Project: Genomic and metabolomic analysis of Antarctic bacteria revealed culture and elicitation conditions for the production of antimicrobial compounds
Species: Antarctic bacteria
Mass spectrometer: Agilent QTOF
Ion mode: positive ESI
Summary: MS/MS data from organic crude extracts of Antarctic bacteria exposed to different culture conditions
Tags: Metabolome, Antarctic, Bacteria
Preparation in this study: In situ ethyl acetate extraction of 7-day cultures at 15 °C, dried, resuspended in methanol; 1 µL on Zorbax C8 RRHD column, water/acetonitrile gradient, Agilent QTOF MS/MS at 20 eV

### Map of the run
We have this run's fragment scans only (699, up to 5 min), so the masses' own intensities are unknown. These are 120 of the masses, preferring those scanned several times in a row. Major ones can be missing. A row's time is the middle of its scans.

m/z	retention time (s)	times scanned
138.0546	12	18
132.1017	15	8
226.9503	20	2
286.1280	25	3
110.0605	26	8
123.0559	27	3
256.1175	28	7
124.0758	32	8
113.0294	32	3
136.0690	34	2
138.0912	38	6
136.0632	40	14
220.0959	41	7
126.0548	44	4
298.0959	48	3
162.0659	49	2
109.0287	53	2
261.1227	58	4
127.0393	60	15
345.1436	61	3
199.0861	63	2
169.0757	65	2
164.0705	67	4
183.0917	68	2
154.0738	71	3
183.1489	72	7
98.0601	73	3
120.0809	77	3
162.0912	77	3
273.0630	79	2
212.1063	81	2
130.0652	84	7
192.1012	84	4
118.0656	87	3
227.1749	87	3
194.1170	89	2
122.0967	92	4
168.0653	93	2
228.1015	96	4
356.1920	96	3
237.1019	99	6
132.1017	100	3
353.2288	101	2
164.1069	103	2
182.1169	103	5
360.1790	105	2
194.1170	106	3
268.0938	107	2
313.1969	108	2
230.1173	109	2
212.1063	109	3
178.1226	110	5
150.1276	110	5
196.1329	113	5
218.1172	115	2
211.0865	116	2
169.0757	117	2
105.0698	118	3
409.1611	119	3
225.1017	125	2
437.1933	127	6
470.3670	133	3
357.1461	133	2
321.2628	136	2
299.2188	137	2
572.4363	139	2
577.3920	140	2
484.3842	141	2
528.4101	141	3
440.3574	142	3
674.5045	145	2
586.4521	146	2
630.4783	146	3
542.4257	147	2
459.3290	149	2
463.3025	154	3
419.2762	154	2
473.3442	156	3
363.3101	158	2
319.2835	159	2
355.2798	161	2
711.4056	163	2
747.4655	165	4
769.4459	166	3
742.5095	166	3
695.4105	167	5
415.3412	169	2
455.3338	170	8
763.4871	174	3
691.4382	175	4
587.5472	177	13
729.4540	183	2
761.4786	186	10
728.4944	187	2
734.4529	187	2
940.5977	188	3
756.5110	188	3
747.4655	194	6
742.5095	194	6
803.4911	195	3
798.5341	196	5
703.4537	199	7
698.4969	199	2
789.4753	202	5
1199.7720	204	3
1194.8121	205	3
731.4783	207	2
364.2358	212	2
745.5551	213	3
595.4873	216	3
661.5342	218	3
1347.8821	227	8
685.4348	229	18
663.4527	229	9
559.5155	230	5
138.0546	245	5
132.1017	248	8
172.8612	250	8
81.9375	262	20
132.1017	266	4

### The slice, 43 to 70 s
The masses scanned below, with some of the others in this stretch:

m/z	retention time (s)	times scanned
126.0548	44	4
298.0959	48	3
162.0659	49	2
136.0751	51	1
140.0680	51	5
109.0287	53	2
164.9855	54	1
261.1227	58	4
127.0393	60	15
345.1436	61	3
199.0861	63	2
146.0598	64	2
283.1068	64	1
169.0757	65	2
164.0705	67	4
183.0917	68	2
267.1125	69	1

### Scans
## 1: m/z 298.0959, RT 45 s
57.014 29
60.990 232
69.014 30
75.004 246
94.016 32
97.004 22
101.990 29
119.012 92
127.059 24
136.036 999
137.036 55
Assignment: [M+H]+ of C11H15N5O3S, probably 5'-methylthioadenosine, CSCC1OC(n2cnc3c(N)ncnc32)C(O)C1O. Estimated probability 0.89. Class: 5'-deoxyribonucleosides. A better scan would help confirm this.
Candidates for C11H15N5O3S [M+H]+, with the chance of each:
- 5'-methylthioadenosine, CSCC1OC(n2cnc3c(N)ncnc32)C(O)C1O: 89%
- not listed: 11%

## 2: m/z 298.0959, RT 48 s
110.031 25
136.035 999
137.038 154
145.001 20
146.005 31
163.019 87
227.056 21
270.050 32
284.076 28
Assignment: The ion is C11H16N5O3S+. A better scan would help confirm this.

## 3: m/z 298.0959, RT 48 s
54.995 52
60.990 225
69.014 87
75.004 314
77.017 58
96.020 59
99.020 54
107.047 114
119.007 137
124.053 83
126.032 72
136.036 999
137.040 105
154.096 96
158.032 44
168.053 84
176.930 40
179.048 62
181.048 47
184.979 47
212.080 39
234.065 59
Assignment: The ion is C11H16N5O3S+. A better scan would help confirm this. Much of the strong signal is not assigned to this ion.

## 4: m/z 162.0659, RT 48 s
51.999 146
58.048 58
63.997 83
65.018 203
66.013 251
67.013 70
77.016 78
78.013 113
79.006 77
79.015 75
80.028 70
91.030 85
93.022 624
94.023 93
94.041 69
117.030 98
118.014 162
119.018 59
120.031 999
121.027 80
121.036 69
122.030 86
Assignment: Ion C8H8N3O+, likely [M+H]+ of C8H7N3O; structure open. A better scan would help confirm this. Estimated probability 0.83.
Peaks:
- m/z 91.030 C5H3N2+ (loss of C3H5NO)
- m/z 94.041 C4H4N3+ (loss of C4H4O)
Candidates for C8H7N3O [M+H]+, with the chance of each:
- 4-Acetylimidazo[4,5-c]pyridine, CC(=O)c1nccc2nc[nH]c12: 11%
- 1-(7H-pyrrolo[2,3-d]pyrimidin-2-yl)ethanone, CC(=O)c1ncc2cc[nH]c2n1: 5%
- not listed: 84%

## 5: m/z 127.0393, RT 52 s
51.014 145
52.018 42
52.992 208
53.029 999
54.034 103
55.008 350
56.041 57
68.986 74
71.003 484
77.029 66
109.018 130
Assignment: Best ion formula, uncertain: C6H7O3+. A better scan would help confirm this. Much of the strong signal is not assigned to this ion.

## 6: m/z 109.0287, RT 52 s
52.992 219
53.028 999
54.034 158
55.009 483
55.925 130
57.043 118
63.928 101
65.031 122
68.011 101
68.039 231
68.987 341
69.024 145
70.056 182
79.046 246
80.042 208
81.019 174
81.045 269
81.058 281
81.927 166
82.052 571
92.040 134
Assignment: Best ion formula, uncertain: C6H5O2+. A better scan would help confirm this.

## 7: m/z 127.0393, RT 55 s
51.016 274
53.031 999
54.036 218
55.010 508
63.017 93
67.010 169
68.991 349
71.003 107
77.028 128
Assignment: The ion is C6H7O3+. A better scan would help confirm this. Much of the strong signal is not assigned to this ion.

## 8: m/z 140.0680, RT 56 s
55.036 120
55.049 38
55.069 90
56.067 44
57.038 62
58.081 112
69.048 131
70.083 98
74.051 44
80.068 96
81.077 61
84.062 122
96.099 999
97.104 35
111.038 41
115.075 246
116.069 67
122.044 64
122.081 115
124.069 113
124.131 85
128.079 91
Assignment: Best ion formula, uncertain: C5H11NNaO2+. A better scan would help confirm this.

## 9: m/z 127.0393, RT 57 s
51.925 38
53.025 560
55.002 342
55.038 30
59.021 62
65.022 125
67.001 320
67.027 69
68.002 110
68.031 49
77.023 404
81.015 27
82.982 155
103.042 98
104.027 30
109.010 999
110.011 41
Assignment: Best ion formula, uncertain: C6H7O3+. A better scan would help confirm this.

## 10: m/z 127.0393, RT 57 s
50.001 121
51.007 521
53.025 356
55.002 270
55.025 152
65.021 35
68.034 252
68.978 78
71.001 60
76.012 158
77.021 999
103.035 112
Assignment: Best ion formula, uncertain: C6H7O3+. A better scan would help confirm this. Much of the strong signal is not assigned to this ion.

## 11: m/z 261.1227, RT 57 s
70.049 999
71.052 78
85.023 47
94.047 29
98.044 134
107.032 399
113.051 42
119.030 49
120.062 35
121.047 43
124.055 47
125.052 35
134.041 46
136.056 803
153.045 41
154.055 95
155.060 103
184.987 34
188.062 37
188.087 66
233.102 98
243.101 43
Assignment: The ion is C14H17N2O3+. A better scan would help confirm this. Much of the strong signal is not assigned to this ion.

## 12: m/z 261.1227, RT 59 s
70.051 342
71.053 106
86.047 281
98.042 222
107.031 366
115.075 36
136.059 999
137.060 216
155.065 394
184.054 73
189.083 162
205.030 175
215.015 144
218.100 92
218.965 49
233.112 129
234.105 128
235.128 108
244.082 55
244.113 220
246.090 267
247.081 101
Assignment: The ion is C14H17N2O3+. A better scan would help confirm this.

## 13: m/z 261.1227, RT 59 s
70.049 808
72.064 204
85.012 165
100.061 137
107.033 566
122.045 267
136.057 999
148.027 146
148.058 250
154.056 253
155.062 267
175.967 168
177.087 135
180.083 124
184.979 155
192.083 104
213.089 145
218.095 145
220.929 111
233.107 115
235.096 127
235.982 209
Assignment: The ion is C14H17N2O3+. A better scan would help confirm this. Much of the strong signal is not assigned to this ion.

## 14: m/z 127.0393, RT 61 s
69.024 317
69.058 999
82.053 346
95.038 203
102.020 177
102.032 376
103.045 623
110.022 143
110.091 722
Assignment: Best ion formula, uncertain: C6H7O3+. A better scan would help confirm this.

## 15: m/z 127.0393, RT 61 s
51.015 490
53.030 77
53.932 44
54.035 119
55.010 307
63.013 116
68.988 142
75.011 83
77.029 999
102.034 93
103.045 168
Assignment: Best ion formula, uncertain: C6H7O3+. A better scan would help confirm this. Much of the strong signal is not assigned to this ion.

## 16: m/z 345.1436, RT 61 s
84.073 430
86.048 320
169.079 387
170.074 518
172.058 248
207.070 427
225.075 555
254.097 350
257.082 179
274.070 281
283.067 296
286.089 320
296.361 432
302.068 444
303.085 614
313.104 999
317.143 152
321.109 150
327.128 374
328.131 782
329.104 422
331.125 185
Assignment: The ion is C18H21N2O5+. A better scan would help confirm this.

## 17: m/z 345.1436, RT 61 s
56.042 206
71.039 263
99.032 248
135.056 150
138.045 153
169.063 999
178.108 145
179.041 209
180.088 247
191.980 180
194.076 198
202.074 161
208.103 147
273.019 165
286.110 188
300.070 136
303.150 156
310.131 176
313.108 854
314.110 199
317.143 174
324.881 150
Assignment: The ion is C18H21N2O5+. A better scan would help confirm this.

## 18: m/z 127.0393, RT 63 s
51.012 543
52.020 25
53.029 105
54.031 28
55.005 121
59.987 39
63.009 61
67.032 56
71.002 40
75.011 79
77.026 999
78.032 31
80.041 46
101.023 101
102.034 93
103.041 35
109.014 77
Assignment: Best ion formula, uncertain: C6H7O3+. A better scan would help confirm this. Much of the strong signal is not assigned to this ion.

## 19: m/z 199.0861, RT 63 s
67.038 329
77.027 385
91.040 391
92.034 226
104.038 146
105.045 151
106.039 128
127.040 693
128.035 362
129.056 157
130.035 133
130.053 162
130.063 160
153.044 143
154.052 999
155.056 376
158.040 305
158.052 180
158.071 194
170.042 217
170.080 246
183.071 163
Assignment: Ion C12H11N2O+, likely [M+H]+ of C12H10N2O; structure open. A better scan would help confirm this. Estimated probability 0.91.
Peaks:
- m/z 105.045 C6H5N2+ (loss of C6H6O)
- m/z 130.063 C9H8N+ (loss of C3H3NO)
Candidates for C12H10N2O [M+H]+, with the chance of each:
- OCc1nccc2c1[nH]c1ccccc12: 18%
- 9H-pyrido[3,4-b]indol-3-ylmethanol, OCc1cc2c(cn1)[nH]c1ccccc12: 11%
- not listed: 71%

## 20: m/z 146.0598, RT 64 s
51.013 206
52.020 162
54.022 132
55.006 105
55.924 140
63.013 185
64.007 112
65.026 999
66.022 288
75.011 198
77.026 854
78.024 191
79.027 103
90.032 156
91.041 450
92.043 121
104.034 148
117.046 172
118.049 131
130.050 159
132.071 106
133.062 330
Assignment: Best ion formula, uncertain: C9H8NO+. Estimated probability 0.87.
Peaks:
- m/z 90.032 C6H4N+ (loss of C3H4O)

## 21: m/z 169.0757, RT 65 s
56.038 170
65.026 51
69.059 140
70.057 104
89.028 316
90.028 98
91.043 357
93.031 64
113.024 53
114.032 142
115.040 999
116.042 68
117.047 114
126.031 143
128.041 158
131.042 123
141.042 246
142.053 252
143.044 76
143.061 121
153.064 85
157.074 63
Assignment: Ion C11H9N2+, likely [M+H]+ of C11H8N2; structure open. A better scan would help confirm this. Estimated probability 0.91.
Peaks:
- m/z 143.061 C9H7N2+ (loss of C2H2)
Candidates for C11H8N2 [M+H]+, with the chance of each:
- Norharman, c1ccc2c(c1)[nH]c1cnccc12: 35%
- 5-Carboline, c1ccc2c(c1)[nH]c1ccncc12: 4%
- Carboline, c1ccc2c(c1)[nH]c1ncccc12: 4%
- N#CC1C2=CC=NC2=CC2=CCC21: 3%
- not listed: 54%

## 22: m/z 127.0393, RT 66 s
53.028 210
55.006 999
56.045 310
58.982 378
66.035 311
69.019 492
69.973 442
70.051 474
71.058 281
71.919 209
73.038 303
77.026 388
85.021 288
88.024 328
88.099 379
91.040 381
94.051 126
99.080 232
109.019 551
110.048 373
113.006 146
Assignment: Best ion formula, uncertain: C6H7O3+. A better scan would help confirm this.

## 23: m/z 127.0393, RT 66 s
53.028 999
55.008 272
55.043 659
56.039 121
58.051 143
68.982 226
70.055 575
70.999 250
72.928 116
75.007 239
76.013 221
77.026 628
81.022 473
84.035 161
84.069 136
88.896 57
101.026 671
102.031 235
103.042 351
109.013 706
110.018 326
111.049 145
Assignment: Best ion formula, uncertain: C6H7O3+. A better scan would help confirm this. Much of the strong signal is not assigned to this ion.

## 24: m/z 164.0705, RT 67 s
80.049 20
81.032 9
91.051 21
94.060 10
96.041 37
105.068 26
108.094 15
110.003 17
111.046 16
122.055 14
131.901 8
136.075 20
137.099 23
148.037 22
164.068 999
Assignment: Best ion formula, uncertain: C9H10NO2+.

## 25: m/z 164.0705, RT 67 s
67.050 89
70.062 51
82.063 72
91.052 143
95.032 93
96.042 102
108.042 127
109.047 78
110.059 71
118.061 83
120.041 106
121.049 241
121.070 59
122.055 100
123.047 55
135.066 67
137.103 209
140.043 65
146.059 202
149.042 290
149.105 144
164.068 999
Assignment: Losses from the precursor: H2O to 146.059.

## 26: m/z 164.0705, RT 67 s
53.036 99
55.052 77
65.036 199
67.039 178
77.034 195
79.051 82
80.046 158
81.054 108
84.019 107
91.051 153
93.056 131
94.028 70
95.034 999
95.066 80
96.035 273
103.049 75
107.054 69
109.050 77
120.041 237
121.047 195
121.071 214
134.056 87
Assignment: Best ion formula, uncertain: C9H10NO2+. Much of the strong signal is not assigned to this ion.

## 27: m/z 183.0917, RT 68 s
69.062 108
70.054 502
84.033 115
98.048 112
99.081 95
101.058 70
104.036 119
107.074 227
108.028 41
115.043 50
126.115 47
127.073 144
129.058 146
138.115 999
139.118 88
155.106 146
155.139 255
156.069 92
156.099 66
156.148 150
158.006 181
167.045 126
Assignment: The ion is C12H11N2+. A better scan would help confirm this.

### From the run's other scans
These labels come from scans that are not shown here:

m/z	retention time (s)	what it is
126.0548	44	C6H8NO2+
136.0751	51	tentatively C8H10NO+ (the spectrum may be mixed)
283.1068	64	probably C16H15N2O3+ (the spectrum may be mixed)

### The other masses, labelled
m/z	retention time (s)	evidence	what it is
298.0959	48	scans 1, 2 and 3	likely 5'-methylthioadenosine, C11H15N5O3S [M+H]+
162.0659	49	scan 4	probably C8H7N3O [M+H]+
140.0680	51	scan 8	tentatively C5H11NNaO2+
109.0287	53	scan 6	tentatively C6H5O2+
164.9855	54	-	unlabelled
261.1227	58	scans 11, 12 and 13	probably C14H17N2O3+ (the spectrum may be mixed)
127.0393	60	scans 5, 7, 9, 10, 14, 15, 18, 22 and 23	tentatively C6H7O3+ (the spectrum may be mixed)
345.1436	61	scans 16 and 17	probably C18H21N2O5+
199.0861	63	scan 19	probably C12H10N2O [M+H]+
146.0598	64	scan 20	tentatively C9H8NO+
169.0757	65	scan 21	probably C11H8N2 [M+H]+
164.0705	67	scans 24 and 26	tentatively C9H10NO2+
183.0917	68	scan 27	probably C12H11N2+
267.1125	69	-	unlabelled